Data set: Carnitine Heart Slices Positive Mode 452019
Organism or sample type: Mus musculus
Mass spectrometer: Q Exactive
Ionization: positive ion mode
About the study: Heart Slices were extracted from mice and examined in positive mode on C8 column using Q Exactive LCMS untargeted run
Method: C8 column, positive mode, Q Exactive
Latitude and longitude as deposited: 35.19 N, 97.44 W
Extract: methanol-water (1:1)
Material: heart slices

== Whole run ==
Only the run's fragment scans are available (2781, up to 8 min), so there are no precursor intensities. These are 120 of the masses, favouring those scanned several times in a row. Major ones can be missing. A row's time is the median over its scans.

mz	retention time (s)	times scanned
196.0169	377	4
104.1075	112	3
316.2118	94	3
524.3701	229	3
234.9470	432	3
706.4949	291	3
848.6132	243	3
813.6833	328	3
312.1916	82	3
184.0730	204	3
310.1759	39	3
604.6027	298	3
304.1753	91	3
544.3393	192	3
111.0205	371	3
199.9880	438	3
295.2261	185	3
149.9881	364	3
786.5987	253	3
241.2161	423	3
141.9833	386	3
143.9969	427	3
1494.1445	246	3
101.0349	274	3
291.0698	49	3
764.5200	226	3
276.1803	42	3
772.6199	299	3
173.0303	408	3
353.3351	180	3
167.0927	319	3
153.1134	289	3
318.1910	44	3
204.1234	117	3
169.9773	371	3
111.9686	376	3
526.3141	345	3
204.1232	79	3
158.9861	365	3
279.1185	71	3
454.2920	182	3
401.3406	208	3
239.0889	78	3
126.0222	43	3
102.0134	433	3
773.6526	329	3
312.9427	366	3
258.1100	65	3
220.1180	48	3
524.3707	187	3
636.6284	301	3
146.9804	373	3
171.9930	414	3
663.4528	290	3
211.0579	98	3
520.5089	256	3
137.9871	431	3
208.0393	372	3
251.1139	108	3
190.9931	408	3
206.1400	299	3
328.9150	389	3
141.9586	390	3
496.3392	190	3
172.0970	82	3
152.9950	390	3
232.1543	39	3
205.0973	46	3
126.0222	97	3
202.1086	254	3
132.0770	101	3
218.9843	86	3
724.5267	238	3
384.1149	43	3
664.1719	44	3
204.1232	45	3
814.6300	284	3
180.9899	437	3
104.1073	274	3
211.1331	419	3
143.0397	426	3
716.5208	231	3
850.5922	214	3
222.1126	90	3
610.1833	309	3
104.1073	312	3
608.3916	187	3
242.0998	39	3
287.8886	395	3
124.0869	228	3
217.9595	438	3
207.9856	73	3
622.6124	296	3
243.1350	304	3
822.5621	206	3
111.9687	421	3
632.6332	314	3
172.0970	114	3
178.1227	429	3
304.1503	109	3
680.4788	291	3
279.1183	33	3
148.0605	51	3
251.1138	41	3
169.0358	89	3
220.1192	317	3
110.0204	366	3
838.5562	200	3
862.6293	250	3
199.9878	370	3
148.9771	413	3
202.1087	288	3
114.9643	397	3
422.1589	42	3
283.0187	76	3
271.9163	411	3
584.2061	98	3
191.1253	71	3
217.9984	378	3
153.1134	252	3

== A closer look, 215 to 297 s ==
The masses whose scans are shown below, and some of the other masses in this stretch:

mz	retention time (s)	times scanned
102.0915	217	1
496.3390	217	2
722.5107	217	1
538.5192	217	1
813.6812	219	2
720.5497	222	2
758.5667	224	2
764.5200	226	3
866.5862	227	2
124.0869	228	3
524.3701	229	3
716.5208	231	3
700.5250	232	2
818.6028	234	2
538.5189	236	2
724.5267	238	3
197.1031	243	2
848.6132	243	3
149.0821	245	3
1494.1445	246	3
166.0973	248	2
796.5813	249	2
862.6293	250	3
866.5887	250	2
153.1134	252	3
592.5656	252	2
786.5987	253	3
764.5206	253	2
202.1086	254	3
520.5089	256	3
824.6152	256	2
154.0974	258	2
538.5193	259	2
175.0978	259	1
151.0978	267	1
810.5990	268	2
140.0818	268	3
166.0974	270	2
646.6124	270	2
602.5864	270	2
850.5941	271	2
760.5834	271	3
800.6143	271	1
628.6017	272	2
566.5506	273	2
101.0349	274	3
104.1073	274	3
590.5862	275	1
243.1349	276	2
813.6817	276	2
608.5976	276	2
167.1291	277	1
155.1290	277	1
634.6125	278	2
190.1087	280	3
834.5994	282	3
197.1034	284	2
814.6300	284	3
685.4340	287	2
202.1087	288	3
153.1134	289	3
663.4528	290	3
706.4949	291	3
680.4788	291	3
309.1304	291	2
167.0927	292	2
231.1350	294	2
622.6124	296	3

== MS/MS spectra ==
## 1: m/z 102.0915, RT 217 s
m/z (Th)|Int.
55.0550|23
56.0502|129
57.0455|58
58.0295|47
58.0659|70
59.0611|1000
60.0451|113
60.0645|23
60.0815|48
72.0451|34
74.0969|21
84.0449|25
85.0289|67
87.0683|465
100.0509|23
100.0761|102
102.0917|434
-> Ion formula probably C5H12NO+.

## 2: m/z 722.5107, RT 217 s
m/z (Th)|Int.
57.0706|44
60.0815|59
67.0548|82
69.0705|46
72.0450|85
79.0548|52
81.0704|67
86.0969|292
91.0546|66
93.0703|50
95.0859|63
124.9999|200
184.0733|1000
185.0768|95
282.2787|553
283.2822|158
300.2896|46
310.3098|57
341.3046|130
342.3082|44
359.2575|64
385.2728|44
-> Ion formula probably C41H73NO7P+. Estimated probability 0.87.
Peak assignments: m/z 57.0706 C4H9+ | m/z 60.0815 C3H10N+ | m/z 67.0548 C5H7+ | m/z 69.0705 C5H9+ | m/z 72.0450 C3H6NO+ | m/z 79.0548 C6H7+ | m/z 81.0704 C6H9+ | m/z 86.0969 C5H12N+ | m/z 91.0546 C7H7+ | m/z 93.0703 C7H9+ | m/z 95.0859 C7H11+ | m/z 124.9999 C2H6O4P+ | m/z 282.2787 C18H36NO+ | m/z 300.2896 C18H38NO2+ | m/z 310.3098 C20H40NO+ | m/z 341.3046 C21H41O3+ | m/z 359.2575 C23H35O3+ | m/z 385.2728 C18H42O6P+

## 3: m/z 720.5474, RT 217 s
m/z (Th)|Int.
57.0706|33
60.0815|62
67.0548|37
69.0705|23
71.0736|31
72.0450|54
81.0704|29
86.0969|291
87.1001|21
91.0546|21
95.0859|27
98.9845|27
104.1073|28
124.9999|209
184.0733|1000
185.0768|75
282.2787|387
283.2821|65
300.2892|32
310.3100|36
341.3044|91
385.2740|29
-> Low-mass fragments fit 86.0969 C5H12N+, 72.0450 C3H6NO+, 60.0815 C3H10N+.

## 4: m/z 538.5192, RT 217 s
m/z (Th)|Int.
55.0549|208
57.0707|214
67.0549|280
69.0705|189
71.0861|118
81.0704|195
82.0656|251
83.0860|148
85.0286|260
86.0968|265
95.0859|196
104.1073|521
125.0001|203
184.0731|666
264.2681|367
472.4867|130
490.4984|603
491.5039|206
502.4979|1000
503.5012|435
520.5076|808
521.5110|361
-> Low-mass fragments fit 104.1073 C5H14NO+, 95.0859 C7H11+, 86.0968 C5H12N+, 85.0286 C4H5O2+, 83.0860 C6H11+, 82.0656 C5H8N+, 81.0704 C6H9+, 71.0861 C5H11+, 69.0705 C5H9+, 67.0549 C5H7+, 57.0707 C4H9+, 55.0549 C4H7+. Possible markers: 104.1073 (choline).

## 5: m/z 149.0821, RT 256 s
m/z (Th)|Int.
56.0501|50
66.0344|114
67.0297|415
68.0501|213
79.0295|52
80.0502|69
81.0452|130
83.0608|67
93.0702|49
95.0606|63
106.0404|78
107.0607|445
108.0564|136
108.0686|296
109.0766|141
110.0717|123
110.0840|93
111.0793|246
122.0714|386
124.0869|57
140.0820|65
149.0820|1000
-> Ion formula C7H9N4+; adduct and structure open. Estimated probability 0.99.
Peak assignments: m/z 56.0501 C3H6N+ (C4H3N3 lost) | m/z 66.0344 C4H4N+ (C3H5N3 lost) | m/z 67.0297 C3H3N2+ (C4H6N2 lost) | m/z 68.0501 C4H6N+ (C3H3N3 lost) | m/z 79.0295 C4H3N2+ (C3H6N2 lost) | m/z 80.0502 C5H6N+ (C2H3N3 lost) | m/z 81.0452 C4H5N2+ (C3H4N2 lost) | m/z 83.0608 C4H7N2+ (C3H2N2 lost) | m/z 95.0606 C5H7N2+ (C2H2N2 lost) | m/z 106.0404 C5H4N3+ (C2H5N lost) | m/z 107.0607 C6H7N2+ (CH2N2 lost) | m/z 108.0564 C5H6N3+ (C2H3N lost) | m/z 108.0686 C6H8N2+• | m/z 109.0766 C6H9N2+ (CN2 lost) | m/z 110.0717 C5H8N3+ (C2HN lost) | m/z 122.0714 C6H8N3+ (HCN lost)

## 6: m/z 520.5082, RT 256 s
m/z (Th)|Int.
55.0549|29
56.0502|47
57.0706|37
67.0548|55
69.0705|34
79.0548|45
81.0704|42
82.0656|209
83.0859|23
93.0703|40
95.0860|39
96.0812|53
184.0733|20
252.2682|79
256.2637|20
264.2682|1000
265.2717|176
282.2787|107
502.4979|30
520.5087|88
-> Cer 18:1;O2/16:0, C34H67NO3, [M+H-H2O]+; ceramide by its class-specific fragments. Double-bond positions are not determined.
Peak assignments: m/z 56.0502 C3H6N+ | m/z 67.0548 C5H7+ | m/z 79.0548 C6H7+ | m/z 81.0704 C6H9+ | m/z 82.0656 C5H8N+ | m/z 96.0812 C6H10N+ | m/z 252.2682 C17H34N+ | m/z 264.2682 C18H34N+ | m/z 282.2787 C18H36NO+ | m/z 520.5087 precursor

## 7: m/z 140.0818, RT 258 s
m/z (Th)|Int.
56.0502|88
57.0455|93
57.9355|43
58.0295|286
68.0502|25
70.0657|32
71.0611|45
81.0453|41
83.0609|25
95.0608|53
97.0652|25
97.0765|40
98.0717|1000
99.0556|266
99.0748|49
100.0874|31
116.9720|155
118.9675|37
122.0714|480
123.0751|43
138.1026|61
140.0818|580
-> Ion C6H10N3O+, likely [M+H]+ of C6H9N3O; structure open. Estimated probability 0.86.
Peak assignments: m/z 56.0502 C3H6N+ (C3H4N2O lost) | m/z 57.0455 C2H5N2+ (C4H5NO lost) | m/z 58.0295 C2H4NO+ (C4H6N2 lost) | m/z 71.0611 C3H7N2+ (C3H3NO lost) | m/z 81.0453 C4H5N2+ (C2H5NO lost) | m/z 95.0608 C5H7N2+ (CH3NO lost) | m/z 97.0765 C5H9N2+ (HNCO lost) | m/z 98.0717 C4H8N3+ (C2H2O lost) | m/z 99.0556 C4H7N2O+ (C2H3N lost) | m/z 122.0714 C6H8N3+ (H2O lost) | m/z 140.0818 precursor

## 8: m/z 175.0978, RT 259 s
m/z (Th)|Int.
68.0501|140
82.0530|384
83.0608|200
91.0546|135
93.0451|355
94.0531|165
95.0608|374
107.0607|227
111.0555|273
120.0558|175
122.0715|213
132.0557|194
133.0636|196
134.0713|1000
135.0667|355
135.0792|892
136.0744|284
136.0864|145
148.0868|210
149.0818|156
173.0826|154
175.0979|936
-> Ion formula C9H11N4+; adduct and structure open. Estimated probability 0.99.
Peak assignments: m/z 68.0501 C4H6N+ | m/z 83.0608 C4H7N2+ (C5H4N2 lost) | m/z 91.0546 C7H7+ (C2H4N4 lost) | m/z 93.0451 C5H5N2+ (C4H6N2 lost) | m/z 94.0531 C5H6N2+• | m/z 95.0608 C5H7N2+ (C4H4N2 lost) | m/z 107.0607 C6H7N2+ (C3H4N2 lost) | m/z 120.0558 C6H6N3+ (C3H5N lost) | m/z 122.0715 C6H8N3+ (C3H3N lost) | m/z 132.0557 C7H6N3+ (C2H5N lost) | m/z 133.0636 C7H7N3+• | m/z 134.0713 C7H8N3+ (C2H3N lost) | m/z 135.0667 C6H7N4+ (C3H4 lost) | m/z 135.0792 C7H9N3+• | m/z 136.0864 C7H10N3+ (C2HN lost) | m/z 148.0868 C8H10N3+ (HCN lost) | m/z 149.0818 C7H9N4+ (C2H2 lost) | m/z 175.0979 precursor

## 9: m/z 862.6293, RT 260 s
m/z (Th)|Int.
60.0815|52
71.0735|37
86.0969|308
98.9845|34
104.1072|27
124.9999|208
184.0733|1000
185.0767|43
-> PC 42:6, C50H88NO8P, [M+H]+; phosphatidylcholine by its class-specific fragments.
Peak assignments: m/z 60.0815 C3H10N+ | m/z 86.0969 C5H12N+ | m/z 124.9999 C2H6O4P+

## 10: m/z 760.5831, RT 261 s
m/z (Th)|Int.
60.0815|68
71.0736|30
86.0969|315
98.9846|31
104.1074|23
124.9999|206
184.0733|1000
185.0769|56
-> [M+H]+ of PC 34:1, C42H82NO8P (rule-based lipid annotation). Only the total of carbons and double bonds is known.
Peak assignments: m/z 60.0815 C3H10N+ | m/z 86.0969 C5H12N+ | m/z 124.9999 C2H6O4P+

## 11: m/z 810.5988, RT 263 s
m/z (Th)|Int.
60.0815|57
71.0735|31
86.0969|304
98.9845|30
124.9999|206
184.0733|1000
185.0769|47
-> Level 3: PC 38:4 | C46H84NO8P | [M+H]+.
Peak assignments: m/z 60.0815 C3H10N+ | m/z 86.0969 C5H12N+ | m/z 124.9999 C2H6O4P+

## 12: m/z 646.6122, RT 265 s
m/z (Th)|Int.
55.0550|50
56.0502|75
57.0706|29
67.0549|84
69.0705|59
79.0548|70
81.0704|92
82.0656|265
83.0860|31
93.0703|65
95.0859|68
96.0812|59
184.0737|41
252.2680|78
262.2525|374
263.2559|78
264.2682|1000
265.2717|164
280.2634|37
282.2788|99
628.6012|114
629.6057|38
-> Lipid: Cer 42:3;O2 (C42H79NO3, [M+H]+).
Peak assignments: m/z 55.0550 C4H7+ | m/z 56.0502 C3H6N+ | m/z 67.0549 C5H7+ | m/z 69.0705 C5H9+ | m/z 79.0548 C6H7+ | m/z 81.0704 C6H9+ | m/z 82.0656 C5H8N+ | m/z 93.0703 C7H9+ | m/z 95.0859 C7H11+ | m/z 96.0812 C6H10N+ | m/z 262.2525 C18H32N+ | m/z 264.2682 C18H34N+ | m/z 282.2788 C18H36NO+

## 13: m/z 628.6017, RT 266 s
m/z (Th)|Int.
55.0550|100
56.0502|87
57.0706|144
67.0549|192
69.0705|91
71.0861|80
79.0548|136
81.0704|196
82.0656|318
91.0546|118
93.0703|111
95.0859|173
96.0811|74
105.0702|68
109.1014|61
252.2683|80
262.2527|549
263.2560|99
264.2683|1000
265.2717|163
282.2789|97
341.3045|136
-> Elutes with scan 12, and together they fit one molecule, C42H79NO3, as [M+H]+ there and [M+H-H2O]+ here. ceramide; Cer 42:3;O2; C42H79NO3; [M+H-H2O]+.
Peak assignments: m/z 55.0550 C4H7+ | m/z 56.0502 C3H6N+ | m/z 57.0706 C4H9+ | m/z 67.0549 C5H7+ | m/z 69.0705 C5H9+ | m/z 71.0861 C5H11+ | m/z 79.0548 C6H7+ | m/z 81.0704 C6H9+ | m/z 82.0656 C5H8N+ | m/z 91.0546 C7H7+ | m/z 93.0703 C7H9+ | m/z 95.0859 C7H11+ | m/z 96.0811 C6H10N+ | m/z 105.0702 C8H9+ | m/z 109.1014 C8H13+ | m/z 252.2683 C17H34N+ | m/z 262.2527 C18H32N+ | m/z 264.2683 C18H34N+ | m/z 282.2789 C18H36NO+

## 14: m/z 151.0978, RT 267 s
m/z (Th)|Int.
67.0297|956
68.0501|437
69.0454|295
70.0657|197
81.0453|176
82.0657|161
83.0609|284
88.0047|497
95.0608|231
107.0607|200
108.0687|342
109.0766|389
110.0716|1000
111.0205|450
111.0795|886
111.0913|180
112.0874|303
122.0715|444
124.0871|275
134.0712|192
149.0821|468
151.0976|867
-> Ion formula C7H11N4+; adduct and structure open. Estimated probability 0.91.
Peak assignments: m/z 67.0297 C3H3N2+ (C4H8N2 lost) | m/z 68.0501 C4H6N+ (C3H5N3 lost) | m/z 69.0454 C3H5N2+ (C4H6N2 lost) | m/z 70.0657 C4H8N+ (C3H3N3 lost) | m/z 81.0453 C4H5N2+ (C3H6N2 lost) | m/z 82.0657 C5H8N+ (C2H3N3 lost) | m/z 83.0609 C4H7N2+ (C3H4N2 lost) | m/z 95.0608 C5H7N2+ (C2H4N2 lost) | m/z 107.0607 C6H7N2+ (CH4N2 lost) | m/z 108.0687 C6H8N2+• | m/z 109.0766 C6H9N2+ (CH2N2 lost) | m/z 110.0716 C5H8N3+ (C2H3N lost) | m/z 111.0913 C6H11N2+ (CN2 lost) | m/z 112.0874 C5H10N3+ (C2HN lost) | m/z 122.0715 C6H8N3+ (CH3N lost) | m/z 124.0871 C6H10N3+ (HCN lost) | m/z 134.0712 C7H8N3+ (NH3 lost) | m/z 151.0976 precursor

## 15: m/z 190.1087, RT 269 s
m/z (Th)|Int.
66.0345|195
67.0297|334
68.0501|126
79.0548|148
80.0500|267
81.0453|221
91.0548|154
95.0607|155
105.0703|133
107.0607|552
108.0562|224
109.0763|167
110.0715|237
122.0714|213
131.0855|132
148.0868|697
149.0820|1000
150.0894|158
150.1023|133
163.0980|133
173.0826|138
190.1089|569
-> Ion formula C9H12N5+; adduct and structure open. Estimated probability 0.99.
Peak assignments: m/z 66.0345 C4H4N+ | m/z 67.0297 C3H3N2+ | m/z 68.0501 C4H6N+ | m/z 79.0548 C6H7+ | m/z 80.0500 C5H6N+ | m/z 81.0453 C4H5N2+ | m/z 95.0607 C5H7N2+ (C4H5N3 lost) | m/z 107.0607 C6H7N2+ (C3H5N3 lost) | m/z 108.0562 C5H6N3+ (C4H6N2 lost) | m/z 109.0763 C6H9N2+ (C3H3N3 lost) | m/z 110.0715 C5H8N3+ (C4H4N2 lost) | m/z 122.0714 C6H8N3+ (C3H4N2 lost) | m/z 148.0868 C8H10N3+ (CH2N2 lost) | m/z 149.0820 C7H9N4+ (C2H3N lost) | m/z 150.1023 C8H12N3+ (CN2 lost) | m/z 163.0980 C8H11N4+ (HCN lost) | m/z 173.0826 C9H9N4+ (NH3 lost) | m/z 190.1089 precursor

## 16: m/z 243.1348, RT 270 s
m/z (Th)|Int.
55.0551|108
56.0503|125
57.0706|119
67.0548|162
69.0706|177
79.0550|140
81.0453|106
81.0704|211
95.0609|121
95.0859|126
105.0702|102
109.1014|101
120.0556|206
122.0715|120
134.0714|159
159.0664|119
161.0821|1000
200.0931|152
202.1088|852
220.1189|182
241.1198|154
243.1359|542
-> Ion formula C12H15N6+; adduct and structure open. This ion alone may not settle the call. Estimated probability 0.96.
Peak assignments: m/z 55.0551 C4H7+ | m/z 56.0503 C3H6N+ | m/z 57.0706 C4H9+ | m/z 67.0548 C5H7+ | m/z 69.0706 C5H9+ | m/z 79.0550 C6H7+ | m/z 81.0453 C4H5N2+ | m/z 81.0704 C6H9+ | m/z 95.0609 C5H7N2+ | m/z 95.0859 C7H11+ | m/z 105.0702 C8H9+ | m/z 109.1014 C8H13+ | m/z 120.0556 C6H6N3+ | m/z 122.0715 C6H8N3+ | m/z 134.0714 C7H8N3+ | m/z 159.0664 C8H7N4+ (C4H8N2 lost) | m/z 161.0821 C8H9N4+ (C4H6N2 lost) | m/z 200.0931 C10H10N5+ (C2H5N lost) | m/z 202.1088 C10H12N5+ (C2H3N lost) | m/z 243.1359 precursor

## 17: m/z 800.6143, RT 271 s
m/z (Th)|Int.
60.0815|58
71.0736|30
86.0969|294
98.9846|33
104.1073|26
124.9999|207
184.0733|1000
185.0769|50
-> Ion formula C45H87NO8P+; adduct and structure open. Estimated probability 1.00.
Peak assignments: m/z 60.0815 C3H10N+ | m/z 86.0969 C5H12N+ | m/z 124.9999 C2H6O4P+

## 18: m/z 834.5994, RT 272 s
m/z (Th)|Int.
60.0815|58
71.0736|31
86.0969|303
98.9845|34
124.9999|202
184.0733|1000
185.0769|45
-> phosphatidylcholine; PC 40:6; C48H84NO8P; [M+H]+.
Peak assignments: m/z 60.0815 C3H10N+ | m/z 86.0969 C5H12N+ | m/z 124.9999 C2H6O4P+

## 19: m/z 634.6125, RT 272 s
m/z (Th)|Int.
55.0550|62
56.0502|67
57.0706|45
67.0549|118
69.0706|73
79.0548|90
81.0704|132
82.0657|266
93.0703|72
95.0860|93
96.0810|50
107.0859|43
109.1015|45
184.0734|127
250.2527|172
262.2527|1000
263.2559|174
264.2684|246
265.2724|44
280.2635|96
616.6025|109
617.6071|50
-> Ion C41H80NO3+, likely [M+H]+ of C41H79NO3; structure open. Estimated probability 0.97.
Peak assignments: m/z 55.0550 C4H7+ | m/z 56.0502 C3H6N+ | m/z 57.0706 C4H9+ | m/z 67.0549 C5H7+ | m/z 69.0706 C5H9+ | m/z 79.0548 C6H7+ | m/z 81.0704 C6H9+ | m/z 82.0657 C5H8N+ | m/z 93.0703 C7H9+ | m/z 95.0860 C7H11+ | m/z 96.0810 C6H10N+ | m/z 107.0859 C8H11+ | m/z 109.1015 C8H13+ | m/z 250.2527 C17H32N+ | m/z 262.2527 C18H32N+ | m/z 264.2684 C18H34N+ | m/z 280.2635 C18H34NO+ | m/z 616.6025 C41H78NO2+ (H2O lost)

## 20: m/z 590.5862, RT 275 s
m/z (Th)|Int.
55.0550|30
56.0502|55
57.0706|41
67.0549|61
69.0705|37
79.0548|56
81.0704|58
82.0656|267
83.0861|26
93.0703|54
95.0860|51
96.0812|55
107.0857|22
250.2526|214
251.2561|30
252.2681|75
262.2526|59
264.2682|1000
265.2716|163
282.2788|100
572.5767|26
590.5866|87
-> Level 3: Cer 18:1;O2/21:0 | C39H77NO3 | [M+H-H2O]+. Double-bond positions are not determined.
Peak assignments: m/z 56.0502 C3H6N+ | m/z 57.0706 C4H9+ | m/z 67.0549 C5H7+ | m/z 79.0548 C6H7+ | m/z 81.0704 C6H9+ | m/z 82.0656 C5H8N+ | m/z 93.0703 C7H9+ | m/z 95.0860 C7H11+ | m/z 96.0812 C6H10N+ | m/z 250.2526 C17H32N+ | m/z 252.2681 C17H34N+ | m/z 262.2526 C18H32N+ | m/z 264.2682 C18H34N+ | m/z 282.2788 C18H36NO+ | m/z 590.5866 precursor

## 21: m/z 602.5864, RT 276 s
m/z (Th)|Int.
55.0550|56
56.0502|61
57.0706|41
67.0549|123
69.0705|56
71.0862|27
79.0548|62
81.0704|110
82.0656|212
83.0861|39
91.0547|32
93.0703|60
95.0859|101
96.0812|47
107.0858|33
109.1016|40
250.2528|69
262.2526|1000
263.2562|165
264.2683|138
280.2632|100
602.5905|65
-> Ion formula C40H76NO2+; adduct and structure open. Estimated probability 1.00.
Peak assignments: m/z 55.0550 C4H7+ | m/z 56.0502 C3H6N+ | m/z 57.0706 C4H9+ | m/z 67.0549 C5H7+ | m/z 69.0705 C5H9+ | m/z 79.0548 C6H7+ | m/z 81.0704 C6H9+ | m/z 82.0656 C5H8N+ | m/z 93.0703 C7H9+ | m/z 95.0859 C7H11+ | m/z 96.0812 C6H10N+ | m/z 109.1016 C8H13+ | m/z 250.2528 C17H32N+ | m/z 262.2526 C18H32N+ | m/z 264.2683 C18H34N+ | m/z 280.2632 C18H34NO+ | m/z 602.5905 precursor

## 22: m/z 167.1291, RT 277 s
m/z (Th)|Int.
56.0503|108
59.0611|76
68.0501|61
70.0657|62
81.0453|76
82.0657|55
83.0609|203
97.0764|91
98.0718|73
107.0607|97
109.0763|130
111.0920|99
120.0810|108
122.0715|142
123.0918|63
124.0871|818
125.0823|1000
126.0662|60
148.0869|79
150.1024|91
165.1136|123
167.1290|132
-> Ion formula C8H15N4+; adduct and structure open. Estimated probability 0.96.
Peak assignments: m/z 56.0503 C3H6N+ | m/z 59.0611 C2H7N2+ | m/z 68.0501 C4H6N+ (C4H9N3 lost) | m/z 70.0657 C4H8N+ (C4H7N3 lost) | m/z 81.0453 C4H5N2+ (C4H10N2 lost) | m/z 82.0657 C5H8N+ (C3H7N3 lost) | m/z 83.0609 C4H7N2+ (C4H8N2 lost) | m/z 97.0764 C5H9N2+ (C3H6N2 lost) | m/z 98.0718 C4H8N3+ (C4H7N lost) | m/z 107.0607 C6H7N2+ (C2H8N2 lost) | m/z 109.0763 C6H9N2+ (C2H6N2 lost) | m/z 111.0920 C6H11N2+ (C2H4N2 lost) | m/z 122.0715 C6H8N3+ (C2H7N lost) | m/z 123.0918 C7H11N2+ (CH4N2 lost) | m/z 124.0871 C6H10N3+ (C2H5N lost) | m/z 125.0823 C5H9N4+ (C3H6 lost) | m/z 150.1024 C8H12N3+ (NH3 lost) | m/z 167.1290 precursor

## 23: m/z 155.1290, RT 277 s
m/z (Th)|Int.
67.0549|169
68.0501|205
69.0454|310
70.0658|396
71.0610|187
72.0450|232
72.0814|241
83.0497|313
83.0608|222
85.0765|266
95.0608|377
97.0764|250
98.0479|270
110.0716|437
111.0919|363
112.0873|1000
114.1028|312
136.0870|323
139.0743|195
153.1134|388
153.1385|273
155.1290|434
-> Ion formula C7H15N4+; adduct and structure open. Estimated probability 0.99.
Peak assignments: m/z 67.0549 C5H7+ (C2H8N4 lost) | m/z 68.0501 C4H6N+ (C3H9N3 lost) | m/z 69.0454 C3H5N2+ (C4H10N2 lost) | m/z 70.0658 C4H8N+ (C3H7N3 lost) | m/z 71.0610 C3H7N2+ (C4H8N2 lost) | m/z 72.0814 C4H10N+ (C3H5N3 lost) | m/z 83.0608 C4H7N2+ (C3H8N2 lost) | m/z 85.0765 C4H9N2+ (C3H6N2 lost) | m/z 95.0608 C5H7N2+ (C2H8N2 lost) | m/z 97.0764 C5H9N2+ (C2H6N2 lost) | m/z 110.0716 C5H8N3+ (C2H7N lost) | m/z 111.0919 C6H11N2+ (CH4N2 lost) | m/z 112.0873 C5H10N3+ (C2H5N lost) | m/z 114.1028 C5H12N3+ (C2H3N lost) | m/z 155.1290 precursor

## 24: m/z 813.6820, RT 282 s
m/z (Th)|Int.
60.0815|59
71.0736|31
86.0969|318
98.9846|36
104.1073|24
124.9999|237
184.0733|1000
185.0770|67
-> [M+H]+ of SM 42:2;O2, C47H93N2O6P (rule-based lipid annotation). Sum composition; the individual chains are not resolved.
Peak assignments: m/z 60.0815 C3H10N+ | m/z 86.0969 C5H12N+ | m/z 124.9999 C2H6O4P+

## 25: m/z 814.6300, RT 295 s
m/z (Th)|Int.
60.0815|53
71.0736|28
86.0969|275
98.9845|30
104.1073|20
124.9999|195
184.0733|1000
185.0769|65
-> Lipid: PC 38:2 (C46H88NO8P, [M+H]+).
Peak assignments: m/z 60.0815 C3H10N+ | m/z 86.0969 C5H12N+ | m/z 124.9999 C2H6O4P+

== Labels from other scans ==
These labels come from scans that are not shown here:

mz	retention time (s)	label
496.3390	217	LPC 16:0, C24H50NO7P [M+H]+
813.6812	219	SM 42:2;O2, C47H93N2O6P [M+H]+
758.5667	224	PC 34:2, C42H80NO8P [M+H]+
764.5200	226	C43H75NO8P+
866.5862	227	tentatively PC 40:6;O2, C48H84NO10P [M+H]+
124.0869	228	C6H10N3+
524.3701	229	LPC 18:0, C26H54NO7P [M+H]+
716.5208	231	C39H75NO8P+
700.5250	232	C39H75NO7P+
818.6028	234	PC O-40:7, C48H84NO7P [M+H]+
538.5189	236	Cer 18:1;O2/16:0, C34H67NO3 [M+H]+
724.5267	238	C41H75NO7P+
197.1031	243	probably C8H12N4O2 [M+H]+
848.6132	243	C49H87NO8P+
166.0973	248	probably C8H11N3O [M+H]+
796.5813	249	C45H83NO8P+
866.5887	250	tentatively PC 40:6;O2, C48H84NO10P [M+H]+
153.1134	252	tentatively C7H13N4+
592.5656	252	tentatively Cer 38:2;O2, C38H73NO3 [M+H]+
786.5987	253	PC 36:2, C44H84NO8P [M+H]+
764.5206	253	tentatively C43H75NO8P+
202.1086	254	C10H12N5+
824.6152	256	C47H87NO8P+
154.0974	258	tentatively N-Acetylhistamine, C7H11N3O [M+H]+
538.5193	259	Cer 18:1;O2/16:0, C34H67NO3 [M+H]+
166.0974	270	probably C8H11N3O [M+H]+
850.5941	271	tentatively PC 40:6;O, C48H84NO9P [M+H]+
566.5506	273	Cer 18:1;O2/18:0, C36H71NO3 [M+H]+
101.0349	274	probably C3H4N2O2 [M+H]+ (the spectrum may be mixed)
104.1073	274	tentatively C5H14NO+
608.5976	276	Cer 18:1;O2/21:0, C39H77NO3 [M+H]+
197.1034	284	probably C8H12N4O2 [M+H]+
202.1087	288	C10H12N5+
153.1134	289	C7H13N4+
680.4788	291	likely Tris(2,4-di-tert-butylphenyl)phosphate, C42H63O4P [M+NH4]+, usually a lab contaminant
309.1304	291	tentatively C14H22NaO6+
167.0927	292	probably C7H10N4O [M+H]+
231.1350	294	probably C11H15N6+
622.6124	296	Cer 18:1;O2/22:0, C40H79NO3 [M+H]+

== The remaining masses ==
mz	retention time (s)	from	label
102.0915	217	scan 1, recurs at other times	tentatively C5H12NO+ (perhaps background, or a peak's tail)
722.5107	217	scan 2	tentatively C41H73NO7P+
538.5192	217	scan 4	unknown
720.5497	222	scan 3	unknown
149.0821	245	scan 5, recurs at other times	C7H9N4+ (perhaps background, or a peak's tail)
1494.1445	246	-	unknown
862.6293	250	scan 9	PC 42:6, C50H88NO8P [M+H]+
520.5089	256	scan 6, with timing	probably [M+H-H2O]+ of the molecule that gives 538.5193 (Cer 18:1;O2/16:0)
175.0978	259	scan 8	C9H11N4+
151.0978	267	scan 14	C7H11N4+
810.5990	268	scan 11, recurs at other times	PC 38:4, C46H84NO8P [M+H]+ (perhaps background, or a peak's tail)
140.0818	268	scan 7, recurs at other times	probably C6H9N3O [M+H]+ (perhaps background, or a peak's tail)
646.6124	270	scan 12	Cer 42:3;O2, C42H79NO3 [M+H]+
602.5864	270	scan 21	C40H76NO2+
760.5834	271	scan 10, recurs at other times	PC 34:1, C42H82NO8P [M+H]+ (perhaps background, or a peak's tail)
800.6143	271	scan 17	C45H87NO8P+
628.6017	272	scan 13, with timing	probably [M+H-H2O]+ of the molecule that gives 646.6124 (Cer 42:3;O2)
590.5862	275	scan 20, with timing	probably [M+H-H2O]+ of the molecule that gives 608.5976 (Cer 18:1;O2/21:0)
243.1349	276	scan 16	probably C12H15N6+
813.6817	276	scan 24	SM 42:2;O2, C47H93N2O6P [M+H]+
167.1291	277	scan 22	C8H15N4+
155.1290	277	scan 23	C7H15N4+
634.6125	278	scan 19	probably C41H79NO3 [M+H]+
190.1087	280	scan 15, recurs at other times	C9H12N5+ (perhaps background, or a peak's tail)
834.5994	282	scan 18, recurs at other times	PC 40:6, C48H84NO8P [M+H]+ (perhaps background, or a peak's tail)
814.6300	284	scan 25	PC 38:2, C46H88NO8P [M+H]+
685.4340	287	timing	probably [M+Na]+ of the molecule that gives 680.4788 (likely Tris(2,4-di-tert-butylphenyl)phosphate), usually a lab contaminant
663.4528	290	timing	probably [M+H]+ of the molecule that gives 680.4788 (likely Tris(2,4-di-tert-butylphenyl)phosphate), usually a lab contaminant
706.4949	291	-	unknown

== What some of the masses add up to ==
- At 259 s, 2 masses probably come from one molecule, Cer 18:1;O2/16:0 (C34H67NO3): 538.5193 [M+H]+ and 520.5089 [M+H-H2O]+.
- At 270 s, 2 masses probably come from one molecule, Cer 42:3;O2 (C42H79NO3): 646.6124 [M+H]+ and 628.6017 [M+H-H2O]+.
- At 276 s, 2 masses probably come from one molecule, Cer 18:1;O2/21:0 (C39H77NO3): 608.5976 [M+H]+ and 590.5862 [M+H-H2O]+.
- At 291 s, 3 masses probably come from one molecule, likely Tris(2,4-di-tert-butylphenyl)phosphate (C42H63O4P), usually a lab contaminant: 680.4788 [M+NH4]+, 663.4528 [M+H]+ and 685.4340 [M+Na]+.